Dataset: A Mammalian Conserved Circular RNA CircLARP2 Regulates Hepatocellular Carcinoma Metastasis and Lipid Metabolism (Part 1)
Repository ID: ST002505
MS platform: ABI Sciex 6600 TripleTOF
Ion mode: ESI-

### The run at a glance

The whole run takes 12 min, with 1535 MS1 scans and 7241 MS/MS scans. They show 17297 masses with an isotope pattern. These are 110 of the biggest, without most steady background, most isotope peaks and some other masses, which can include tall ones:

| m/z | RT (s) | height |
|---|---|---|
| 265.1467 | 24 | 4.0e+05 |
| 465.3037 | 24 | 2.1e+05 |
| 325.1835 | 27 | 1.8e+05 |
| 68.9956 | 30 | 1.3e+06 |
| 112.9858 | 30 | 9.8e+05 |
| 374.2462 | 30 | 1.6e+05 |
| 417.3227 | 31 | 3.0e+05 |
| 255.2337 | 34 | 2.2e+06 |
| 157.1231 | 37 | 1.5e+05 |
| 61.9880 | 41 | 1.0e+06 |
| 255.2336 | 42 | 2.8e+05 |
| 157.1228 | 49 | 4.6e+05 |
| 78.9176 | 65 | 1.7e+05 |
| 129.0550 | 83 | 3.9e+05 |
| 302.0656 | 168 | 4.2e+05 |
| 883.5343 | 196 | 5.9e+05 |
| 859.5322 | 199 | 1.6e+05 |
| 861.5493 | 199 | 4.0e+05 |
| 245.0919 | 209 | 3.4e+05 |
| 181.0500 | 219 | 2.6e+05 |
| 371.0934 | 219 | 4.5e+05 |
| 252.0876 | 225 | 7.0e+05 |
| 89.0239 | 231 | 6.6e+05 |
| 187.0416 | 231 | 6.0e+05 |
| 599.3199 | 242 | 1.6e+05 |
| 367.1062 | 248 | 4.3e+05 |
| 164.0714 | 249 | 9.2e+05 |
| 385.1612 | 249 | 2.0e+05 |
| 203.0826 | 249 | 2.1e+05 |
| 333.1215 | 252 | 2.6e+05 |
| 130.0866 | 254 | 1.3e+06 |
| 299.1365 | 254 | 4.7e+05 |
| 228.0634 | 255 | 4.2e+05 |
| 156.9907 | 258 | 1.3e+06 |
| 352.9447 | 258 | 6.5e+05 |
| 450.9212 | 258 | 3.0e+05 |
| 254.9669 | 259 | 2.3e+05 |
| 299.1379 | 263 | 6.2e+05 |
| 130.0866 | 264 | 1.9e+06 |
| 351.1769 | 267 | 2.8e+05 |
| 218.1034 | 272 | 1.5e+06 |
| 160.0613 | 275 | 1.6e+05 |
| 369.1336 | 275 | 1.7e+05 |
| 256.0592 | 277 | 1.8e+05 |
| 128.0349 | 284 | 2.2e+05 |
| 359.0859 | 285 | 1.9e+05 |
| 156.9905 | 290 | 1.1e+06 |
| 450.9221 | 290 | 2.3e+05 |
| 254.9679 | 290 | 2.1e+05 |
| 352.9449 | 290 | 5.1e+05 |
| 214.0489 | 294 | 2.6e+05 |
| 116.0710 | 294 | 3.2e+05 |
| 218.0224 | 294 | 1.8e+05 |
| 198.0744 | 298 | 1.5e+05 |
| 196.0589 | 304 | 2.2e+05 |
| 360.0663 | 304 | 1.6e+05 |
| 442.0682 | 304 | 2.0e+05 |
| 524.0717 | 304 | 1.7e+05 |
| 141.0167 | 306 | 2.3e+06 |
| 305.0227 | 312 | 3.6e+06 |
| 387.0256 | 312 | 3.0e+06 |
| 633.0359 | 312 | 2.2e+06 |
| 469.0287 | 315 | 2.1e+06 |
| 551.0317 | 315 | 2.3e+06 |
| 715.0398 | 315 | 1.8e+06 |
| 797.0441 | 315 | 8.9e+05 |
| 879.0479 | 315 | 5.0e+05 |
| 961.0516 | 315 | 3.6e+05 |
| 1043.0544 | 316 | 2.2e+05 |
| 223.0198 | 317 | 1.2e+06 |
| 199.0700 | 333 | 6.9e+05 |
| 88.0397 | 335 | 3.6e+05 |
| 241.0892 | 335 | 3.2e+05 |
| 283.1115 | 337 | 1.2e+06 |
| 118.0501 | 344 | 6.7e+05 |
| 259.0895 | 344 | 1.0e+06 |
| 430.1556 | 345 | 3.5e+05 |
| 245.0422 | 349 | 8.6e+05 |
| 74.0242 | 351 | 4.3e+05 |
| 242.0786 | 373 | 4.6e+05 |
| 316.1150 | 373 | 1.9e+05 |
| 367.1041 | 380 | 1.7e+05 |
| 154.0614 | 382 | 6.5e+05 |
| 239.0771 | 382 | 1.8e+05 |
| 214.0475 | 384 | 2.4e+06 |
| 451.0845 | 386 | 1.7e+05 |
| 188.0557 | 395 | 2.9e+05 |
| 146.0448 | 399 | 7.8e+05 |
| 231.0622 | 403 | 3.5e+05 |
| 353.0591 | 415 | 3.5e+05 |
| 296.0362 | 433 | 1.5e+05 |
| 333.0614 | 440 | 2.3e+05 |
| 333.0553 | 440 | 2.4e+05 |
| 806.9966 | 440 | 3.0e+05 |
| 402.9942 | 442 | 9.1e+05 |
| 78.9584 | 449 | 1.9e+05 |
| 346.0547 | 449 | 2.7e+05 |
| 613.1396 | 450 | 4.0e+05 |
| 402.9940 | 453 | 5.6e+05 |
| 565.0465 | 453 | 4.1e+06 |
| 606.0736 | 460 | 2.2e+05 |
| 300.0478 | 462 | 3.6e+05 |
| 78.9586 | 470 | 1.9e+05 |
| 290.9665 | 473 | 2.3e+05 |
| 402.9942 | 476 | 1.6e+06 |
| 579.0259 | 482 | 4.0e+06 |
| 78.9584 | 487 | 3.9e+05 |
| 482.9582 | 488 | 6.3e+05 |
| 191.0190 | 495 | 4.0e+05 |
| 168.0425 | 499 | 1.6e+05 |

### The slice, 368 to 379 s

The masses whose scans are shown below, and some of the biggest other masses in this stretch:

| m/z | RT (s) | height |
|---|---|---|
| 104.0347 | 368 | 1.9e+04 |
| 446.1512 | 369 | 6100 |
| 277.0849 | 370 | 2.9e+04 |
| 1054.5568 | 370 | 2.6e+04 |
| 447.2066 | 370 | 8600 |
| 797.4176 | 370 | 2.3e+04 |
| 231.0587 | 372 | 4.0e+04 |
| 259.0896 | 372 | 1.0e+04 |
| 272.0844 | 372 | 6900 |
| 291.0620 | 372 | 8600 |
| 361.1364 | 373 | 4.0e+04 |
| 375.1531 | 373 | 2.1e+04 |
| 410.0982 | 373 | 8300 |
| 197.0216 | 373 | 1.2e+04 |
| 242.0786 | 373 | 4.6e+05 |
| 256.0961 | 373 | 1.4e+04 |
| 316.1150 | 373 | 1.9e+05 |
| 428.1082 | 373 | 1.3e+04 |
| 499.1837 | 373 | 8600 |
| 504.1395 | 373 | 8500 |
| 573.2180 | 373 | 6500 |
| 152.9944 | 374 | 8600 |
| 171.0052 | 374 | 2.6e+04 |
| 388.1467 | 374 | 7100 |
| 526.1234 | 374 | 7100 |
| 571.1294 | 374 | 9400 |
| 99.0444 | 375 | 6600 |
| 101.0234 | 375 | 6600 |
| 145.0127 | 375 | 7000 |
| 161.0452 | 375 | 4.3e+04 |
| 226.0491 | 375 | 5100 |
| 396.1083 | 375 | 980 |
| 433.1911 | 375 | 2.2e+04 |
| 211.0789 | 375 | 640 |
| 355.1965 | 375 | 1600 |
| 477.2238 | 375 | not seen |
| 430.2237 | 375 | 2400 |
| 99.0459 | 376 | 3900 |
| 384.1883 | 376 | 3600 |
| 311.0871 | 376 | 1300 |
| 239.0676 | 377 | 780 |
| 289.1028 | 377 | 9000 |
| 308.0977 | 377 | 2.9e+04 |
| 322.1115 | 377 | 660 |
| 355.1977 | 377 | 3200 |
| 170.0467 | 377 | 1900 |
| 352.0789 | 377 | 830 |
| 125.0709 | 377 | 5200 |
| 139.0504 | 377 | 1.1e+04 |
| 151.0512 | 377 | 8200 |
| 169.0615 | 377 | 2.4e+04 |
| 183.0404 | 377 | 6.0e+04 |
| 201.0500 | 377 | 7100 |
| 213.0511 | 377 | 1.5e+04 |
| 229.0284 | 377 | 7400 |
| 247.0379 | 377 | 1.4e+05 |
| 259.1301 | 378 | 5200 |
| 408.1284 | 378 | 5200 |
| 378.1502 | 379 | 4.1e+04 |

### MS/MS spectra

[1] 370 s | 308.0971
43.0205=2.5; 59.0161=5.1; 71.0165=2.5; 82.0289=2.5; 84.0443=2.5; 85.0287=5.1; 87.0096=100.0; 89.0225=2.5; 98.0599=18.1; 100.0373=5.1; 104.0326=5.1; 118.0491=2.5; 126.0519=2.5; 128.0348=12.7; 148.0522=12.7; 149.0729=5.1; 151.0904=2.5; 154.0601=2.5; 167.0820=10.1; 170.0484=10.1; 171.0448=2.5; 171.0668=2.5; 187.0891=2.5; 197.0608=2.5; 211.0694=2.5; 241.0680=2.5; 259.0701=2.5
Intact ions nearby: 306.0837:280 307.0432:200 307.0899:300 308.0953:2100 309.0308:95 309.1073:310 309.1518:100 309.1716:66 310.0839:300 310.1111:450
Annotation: Likely N-acetylneuraminate, CC(=O)NC1C(O)CC(O)(C(=O)O)OC1C(O)C(O)CO (C11H19NO9, [M-H]-). (p = 0.76). Class: Organooxygen compounds.
Annotated peaks: 128.0348: C5H6NO3-; 98.0599: C5H8NO-; 87.0096: C3H3O3-; 85.0287: C4H5O2-
Possible structures for C11H19NO9 [M-H]- (probability): N-acetylneuraminate, CC(=O)NC1C(O)CC(O)(C(=O)O)OC1C(O)C(O)CO, p=76%; Aceneuramic acid, CC(=O)NC(C(O)CC(=O)C(=O)O)C(O)C(O)C(O)CO, p=8%; not listed, p=16%

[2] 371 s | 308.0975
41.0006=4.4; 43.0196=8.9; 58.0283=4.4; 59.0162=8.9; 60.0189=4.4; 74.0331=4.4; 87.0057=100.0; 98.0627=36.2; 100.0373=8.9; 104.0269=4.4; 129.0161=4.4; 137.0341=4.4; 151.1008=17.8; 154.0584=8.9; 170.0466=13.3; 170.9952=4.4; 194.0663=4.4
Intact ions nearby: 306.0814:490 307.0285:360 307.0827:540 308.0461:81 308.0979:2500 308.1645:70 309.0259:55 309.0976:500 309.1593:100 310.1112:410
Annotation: Composition C11H18NO9-; not identified further. Much of the strong signal is not assigned to this ion.

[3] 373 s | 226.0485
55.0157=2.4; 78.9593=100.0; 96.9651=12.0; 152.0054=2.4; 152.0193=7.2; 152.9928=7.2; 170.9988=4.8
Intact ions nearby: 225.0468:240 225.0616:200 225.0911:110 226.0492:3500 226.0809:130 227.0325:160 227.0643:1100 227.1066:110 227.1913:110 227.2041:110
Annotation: Likely formula C6H14NO6P ([M-H]-, ion C6H13NO6P-). (p = 0.97).
Annotated peaks: 78.9593: O3P-

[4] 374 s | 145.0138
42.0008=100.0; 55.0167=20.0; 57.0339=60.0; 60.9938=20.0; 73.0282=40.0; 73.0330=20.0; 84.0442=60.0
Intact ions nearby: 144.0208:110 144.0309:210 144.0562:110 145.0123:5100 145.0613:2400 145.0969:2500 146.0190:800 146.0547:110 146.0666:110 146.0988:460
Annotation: Likely formula C5H6O5 ([M-H]-, ion C5H5O5-). Much of the strong signal is not assigned to this ion.

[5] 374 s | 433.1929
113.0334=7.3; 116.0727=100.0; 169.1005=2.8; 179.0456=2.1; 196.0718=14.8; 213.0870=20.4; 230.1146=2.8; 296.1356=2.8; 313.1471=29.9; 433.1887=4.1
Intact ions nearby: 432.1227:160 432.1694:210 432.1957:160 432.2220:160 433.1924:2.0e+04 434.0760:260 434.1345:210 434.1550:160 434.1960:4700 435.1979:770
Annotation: Likely formula C17H30N4O9 ([M-H]-, ion C17H29N4O9-). (p = 0.74).
Annotated peaks: 433.1887: C17H29N4O9- (precursor); 213.0870: C9H13N2O4-; 196.0718: C8H10N3O3-; 116.0727: C5H10NO2-

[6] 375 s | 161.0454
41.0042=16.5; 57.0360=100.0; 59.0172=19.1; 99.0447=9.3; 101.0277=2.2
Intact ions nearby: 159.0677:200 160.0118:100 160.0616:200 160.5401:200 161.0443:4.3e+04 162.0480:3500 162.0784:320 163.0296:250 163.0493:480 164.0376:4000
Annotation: Composition C6H9O5-; not identified further. This scan alone may not settle the call.

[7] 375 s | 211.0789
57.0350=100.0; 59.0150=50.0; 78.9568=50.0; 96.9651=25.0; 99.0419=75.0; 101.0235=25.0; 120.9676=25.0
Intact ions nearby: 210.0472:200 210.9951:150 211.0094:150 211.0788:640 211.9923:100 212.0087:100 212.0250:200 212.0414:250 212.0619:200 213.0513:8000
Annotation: Small ions: 59.0150 C2H3O2-, 57.0350 C3H5O-.

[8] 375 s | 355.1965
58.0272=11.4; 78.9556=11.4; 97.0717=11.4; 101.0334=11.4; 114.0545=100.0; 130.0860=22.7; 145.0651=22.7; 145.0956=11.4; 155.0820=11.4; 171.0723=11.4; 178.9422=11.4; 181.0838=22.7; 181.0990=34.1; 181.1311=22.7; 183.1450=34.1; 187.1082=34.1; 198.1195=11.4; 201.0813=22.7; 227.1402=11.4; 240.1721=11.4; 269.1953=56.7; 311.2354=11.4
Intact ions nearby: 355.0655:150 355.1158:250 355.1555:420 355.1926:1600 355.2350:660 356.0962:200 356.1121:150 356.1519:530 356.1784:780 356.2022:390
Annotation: Best ion formula, uncertain: C16H27N4O5-. This scan alone may not settle the call. (p = 0.69).
Annotated peaks: 240.1721: C12H22N3O2-; 227.1402: C11H19N2O3-; 187.1082: C8H15N2O3-; 181.1311: C5H17N4O3-; 181.0990: C9H13N2O2-; 181.0838: C5H13N2O5-; 155.0820: C7H11N2O2-; 145.0651: C10H9O-

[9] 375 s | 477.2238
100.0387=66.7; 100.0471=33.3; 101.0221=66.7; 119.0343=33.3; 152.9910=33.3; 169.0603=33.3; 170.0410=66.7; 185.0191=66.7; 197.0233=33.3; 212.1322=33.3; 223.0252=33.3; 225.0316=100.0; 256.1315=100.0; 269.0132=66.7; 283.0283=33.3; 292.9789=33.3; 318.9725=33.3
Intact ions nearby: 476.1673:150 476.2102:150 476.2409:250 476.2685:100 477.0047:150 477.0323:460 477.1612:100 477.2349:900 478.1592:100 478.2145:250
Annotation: Best ion formula, uncertain: C24H33N2O8-. (p = 0.61).
Annotated peaks: 223.0252: C10H7O6-; 185.0191: C6H5N2O5-; 169.0603: C7H9N2O3-; 119.0343: C4H7O4-

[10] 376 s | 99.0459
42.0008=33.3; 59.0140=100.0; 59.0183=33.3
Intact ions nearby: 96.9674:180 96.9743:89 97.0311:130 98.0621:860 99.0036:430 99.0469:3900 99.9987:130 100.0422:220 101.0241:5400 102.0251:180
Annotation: Composition C5H7O2-; not identified further. Possibly formed in the source. (p = 0.91).
Annotated peaks: 59.0140: C2H3O2-

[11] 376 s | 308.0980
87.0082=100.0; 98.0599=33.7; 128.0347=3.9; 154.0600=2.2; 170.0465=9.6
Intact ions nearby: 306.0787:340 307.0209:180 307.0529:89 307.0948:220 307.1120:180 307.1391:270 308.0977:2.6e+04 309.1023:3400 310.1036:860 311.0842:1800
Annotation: N-acetylneuraminate, C11H19NO9, [M-H]-, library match (level 2). SMILES OCC(O)C(O)C1OC(O)(C(=O)O)CC(O)C1N=C(C)O The isomer Aceneuramic acid (CC(=O)NC(C(O)CC(=O)C(=O)O)C(O)C(O)C(O)CO) fits about as well. Compound class: Organic oxygen compounds > Organooxygen compounds.
Annotated peaks: 170.0465: C7H8NO4-; 98.0599: C5H8NO-; 87.0082: C3H3O3-

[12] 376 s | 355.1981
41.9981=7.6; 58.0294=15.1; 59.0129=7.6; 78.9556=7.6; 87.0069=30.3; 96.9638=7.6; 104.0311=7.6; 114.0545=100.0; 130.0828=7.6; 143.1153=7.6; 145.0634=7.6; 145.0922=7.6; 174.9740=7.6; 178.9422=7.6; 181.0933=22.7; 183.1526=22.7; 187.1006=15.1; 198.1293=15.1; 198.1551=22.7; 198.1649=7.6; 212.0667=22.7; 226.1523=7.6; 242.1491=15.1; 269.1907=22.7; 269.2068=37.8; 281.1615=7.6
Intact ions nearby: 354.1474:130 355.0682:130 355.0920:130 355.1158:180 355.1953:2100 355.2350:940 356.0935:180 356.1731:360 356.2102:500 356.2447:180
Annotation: Best ion formula, uncertain: C16H27N4O5-. This scan alone may not settle the call. (p = 0.71).
Annotated peaks: 281.1615: C13H21N4O3-; 242.1491: C11H20N3O3-; 212.0667: C8H10N3O4-; 198.1293: C14H16N-; 181.0933: C4H13N4O4-; 59.0129: C2H3O2-; 58.0294: C2H4NO-; 41.9981: CNO-

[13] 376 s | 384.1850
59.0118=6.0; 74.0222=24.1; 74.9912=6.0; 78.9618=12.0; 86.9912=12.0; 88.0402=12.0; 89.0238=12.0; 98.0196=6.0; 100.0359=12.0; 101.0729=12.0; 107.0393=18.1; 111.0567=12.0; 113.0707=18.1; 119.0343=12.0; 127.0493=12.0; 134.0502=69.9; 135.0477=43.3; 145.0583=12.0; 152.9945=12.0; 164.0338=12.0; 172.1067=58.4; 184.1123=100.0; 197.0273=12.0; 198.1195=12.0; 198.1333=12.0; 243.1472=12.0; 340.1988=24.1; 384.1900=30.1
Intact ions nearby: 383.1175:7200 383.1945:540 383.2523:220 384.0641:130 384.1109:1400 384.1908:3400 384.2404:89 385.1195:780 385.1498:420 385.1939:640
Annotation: Small ions: 111.0567 C5H7N2O-, 101.0729 C4H9N2O-, 89.0238 C3H5O3-, 88.0402 C3H6NO2-.

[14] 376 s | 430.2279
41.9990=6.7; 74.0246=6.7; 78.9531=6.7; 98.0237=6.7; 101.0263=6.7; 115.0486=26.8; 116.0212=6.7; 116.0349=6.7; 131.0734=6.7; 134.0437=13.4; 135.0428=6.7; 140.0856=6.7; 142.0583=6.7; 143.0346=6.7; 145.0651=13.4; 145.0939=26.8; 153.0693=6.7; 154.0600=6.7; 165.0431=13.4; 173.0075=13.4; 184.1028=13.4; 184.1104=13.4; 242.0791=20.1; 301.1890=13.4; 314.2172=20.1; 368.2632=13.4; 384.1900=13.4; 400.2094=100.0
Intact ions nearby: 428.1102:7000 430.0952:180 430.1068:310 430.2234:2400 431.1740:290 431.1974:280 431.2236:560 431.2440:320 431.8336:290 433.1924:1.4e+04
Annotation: Small ions: 116.0349 C4H6NO3-, 74.0246 C2H4NO2-.

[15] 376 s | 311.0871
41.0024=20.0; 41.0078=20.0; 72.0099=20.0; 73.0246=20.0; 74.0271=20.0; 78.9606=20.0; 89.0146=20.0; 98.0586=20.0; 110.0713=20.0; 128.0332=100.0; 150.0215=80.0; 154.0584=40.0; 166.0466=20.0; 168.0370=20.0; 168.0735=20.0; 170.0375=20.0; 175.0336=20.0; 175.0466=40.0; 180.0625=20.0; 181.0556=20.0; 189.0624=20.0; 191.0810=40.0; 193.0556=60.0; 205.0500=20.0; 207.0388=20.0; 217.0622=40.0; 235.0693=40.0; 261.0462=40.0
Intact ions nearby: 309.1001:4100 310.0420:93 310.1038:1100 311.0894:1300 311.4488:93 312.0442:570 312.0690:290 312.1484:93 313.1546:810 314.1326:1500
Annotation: Small ions: 72.0099 C2H2NO2-, 41.0024 C2HO-.

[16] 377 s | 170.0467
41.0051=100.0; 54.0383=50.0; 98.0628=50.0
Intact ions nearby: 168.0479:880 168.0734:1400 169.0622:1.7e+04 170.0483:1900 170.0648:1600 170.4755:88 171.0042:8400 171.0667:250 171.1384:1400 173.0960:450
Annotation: Best ion formula, uncertain: C7H8NO4-. Possibly formed in the source. Much of the strong signal is not assigned to this ion. The spectrum may be mixed.

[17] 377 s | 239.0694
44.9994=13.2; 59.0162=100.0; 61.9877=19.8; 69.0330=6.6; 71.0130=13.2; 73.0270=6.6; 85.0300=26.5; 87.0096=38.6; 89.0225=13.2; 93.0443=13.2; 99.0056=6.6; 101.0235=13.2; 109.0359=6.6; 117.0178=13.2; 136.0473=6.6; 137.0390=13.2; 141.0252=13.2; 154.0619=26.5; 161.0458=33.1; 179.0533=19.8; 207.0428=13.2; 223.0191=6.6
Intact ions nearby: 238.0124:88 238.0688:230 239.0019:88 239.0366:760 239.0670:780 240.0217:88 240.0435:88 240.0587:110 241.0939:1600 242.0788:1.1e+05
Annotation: Small ions: 87.0096 C3H3O3-, 85.0300 C4H5O2-, 71.0130 C3H3O2-. The spectrum may be mixed.

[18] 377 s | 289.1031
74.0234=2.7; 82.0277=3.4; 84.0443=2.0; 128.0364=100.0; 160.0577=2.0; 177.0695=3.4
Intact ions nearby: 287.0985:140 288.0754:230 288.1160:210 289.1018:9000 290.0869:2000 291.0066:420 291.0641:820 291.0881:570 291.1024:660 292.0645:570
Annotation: Not annotated.

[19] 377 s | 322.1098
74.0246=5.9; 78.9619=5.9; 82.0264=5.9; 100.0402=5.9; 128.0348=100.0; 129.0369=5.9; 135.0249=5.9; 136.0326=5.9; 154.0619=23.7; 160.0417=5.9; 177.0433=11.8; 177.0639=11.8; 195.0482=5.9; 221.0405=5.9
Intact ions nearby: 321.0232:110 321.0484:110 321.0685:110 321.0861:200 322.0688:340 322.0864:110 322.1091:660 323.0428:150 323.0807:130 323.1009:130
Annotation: Small ions: 128.0348 C5H6NO3-, 100.0402 C4H6NO2-, 74.0246 C2H4NO2-.

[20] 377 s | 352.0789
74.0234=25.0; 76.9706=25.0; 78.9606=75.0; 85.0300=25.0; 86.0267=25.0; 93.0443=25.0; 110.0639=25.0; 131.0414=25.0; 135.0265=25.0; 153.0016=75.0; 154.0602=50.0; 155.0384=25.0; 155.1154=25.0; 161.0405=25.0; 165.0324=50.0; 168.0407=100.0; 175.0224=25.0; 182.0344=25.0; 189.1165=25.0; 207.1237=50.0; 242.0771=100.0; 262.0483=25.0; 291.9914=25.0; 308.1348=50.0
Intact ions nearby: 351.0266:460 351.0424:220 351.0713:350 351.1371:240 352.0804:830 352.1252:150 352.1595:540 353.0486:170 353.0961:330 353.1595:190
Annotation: Small ions: 85.0300 C4H5O2-, 74.0234 C2H4NO2-. The spectrum may be mixed.

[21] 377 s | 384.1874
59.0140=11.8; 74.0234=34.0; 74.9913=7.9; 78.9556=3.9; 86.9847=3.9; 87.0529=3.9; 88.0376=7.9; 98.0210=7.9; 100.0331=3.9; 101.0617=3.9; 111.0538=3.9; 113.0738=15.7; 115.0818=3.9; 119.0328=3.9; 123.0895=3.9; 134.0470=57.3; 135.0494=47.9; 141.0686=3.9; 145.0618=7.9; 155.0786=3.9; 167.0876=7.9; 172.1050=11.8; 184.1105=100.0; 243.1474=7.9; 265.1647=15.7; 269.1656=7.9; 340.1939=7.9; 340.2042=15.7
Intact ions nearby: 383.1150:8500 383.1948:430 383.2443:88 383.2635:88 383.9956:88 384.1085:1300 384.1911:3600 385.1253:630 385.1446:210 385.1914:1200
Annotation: Small ions: 74.0234 C2H4NO2-, 59.0140 C2H3O2-.

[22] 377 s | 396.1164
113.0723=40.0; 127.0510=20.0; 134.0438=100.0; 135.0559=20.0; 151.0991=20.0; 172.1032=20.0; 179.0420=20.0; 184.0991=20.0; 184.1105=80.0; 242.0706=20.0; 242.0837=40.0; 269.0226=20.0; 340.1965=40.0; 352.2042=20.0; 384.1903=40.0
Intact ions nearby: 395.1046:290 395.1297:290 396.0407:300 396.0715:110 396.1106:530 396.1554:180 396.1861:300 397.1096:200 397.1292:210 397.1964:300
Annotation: Formula candidates: C16H22N5O3S2-, score 0.13. Small ions: 113.0723 C5H9N2O-.

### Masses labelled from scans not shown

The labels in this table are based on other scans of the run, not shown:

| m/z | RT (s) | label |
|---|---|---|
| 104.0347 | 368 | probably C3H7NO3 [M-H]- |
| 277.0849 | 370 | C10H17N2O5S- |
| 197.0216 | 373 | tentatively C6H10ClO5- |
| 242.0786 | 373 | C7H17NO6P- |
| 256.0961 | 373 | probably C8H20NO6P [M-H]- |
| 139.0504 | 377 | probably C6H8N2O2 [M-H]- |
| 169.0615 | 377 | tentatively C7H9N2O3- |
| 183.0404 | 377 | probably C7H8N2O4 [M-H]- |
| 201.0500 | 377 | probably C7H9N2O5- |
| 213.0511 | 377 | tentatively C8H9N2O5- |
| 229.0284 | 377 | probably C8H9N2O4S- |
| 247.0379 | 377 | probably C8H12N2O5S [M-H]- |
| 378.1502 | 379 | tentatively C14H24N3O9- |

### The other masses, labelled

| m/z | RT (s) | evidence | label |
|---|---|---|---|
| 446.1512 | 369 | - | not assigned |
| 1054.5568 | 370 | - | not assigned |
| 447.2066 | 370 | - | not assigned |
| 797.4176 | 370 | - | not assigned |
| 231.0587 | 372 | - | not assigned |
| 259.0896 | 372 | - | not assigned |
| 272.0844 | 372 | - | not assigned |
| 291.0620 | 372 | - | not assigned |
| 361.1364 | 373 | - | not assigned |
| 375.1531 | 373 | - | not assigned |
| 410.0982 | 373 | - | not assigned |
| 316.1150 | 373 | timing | probably [M+CH3COO]- of the molecule that gives 256.0961 (C8H20NO6P) |
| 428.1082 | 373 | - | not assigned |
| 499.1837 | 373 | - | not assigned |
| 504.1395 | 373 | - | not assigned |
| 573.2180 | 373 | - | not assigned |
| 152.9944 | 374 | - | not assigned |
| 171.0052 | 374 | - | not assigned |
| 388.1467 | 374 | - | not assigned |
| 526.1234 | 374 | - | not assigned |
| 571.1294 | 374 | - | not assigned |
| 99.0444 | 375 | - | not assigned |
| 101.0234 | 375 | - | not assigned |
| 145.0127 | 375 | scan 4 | probably C5H6O5 [M-H]- (the spectrum may be mixed) |
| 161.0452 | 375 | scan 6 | probably C6H9O5- |
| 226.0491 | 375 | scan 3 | probably C6H14NO6P [M-H]- |
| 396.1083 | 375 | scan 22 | not assigned |
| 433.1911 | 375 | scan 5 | probably C17H30N4O9 [M-H]- |
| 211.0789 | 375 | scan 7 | not assigned |
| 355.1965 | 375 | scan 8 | tentatively C16H27N4O5- |
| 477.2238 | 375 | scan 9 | tentatively C24H33N2O8- (not in the survey scan, so doubtful) |
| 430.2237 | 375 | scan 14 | not assigned |
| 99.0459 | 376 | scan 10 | probably C5H7O2- |
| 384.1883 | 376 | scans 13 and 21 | not assigned |
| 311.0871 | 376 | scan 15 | not assigned |
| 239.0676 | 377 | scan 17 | not assigned |
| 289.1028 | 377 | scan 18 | not assigned |
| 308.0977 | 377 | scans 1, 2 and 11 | likely N-acetylneuraminate, C11H19NO9 [M-H]- |
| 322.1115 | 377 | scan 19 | not assigned |
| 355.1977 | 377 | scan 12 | tentatively C16H27N4O5- |
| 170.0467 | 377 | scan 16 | tentatively C7H8NO4- (the spectrum may be mixed) |
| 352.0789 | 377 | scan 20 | not assigned |
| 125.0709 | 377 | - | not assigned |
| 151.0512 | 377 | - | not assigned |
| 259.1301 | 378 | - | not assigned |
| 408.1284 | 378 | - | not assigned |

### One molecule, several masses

- At 373 s, 2 masses probably come from one molecule, C8H20NO6P: 256.0961 [M-H]- and 316.1150 [M+CH3COO]-.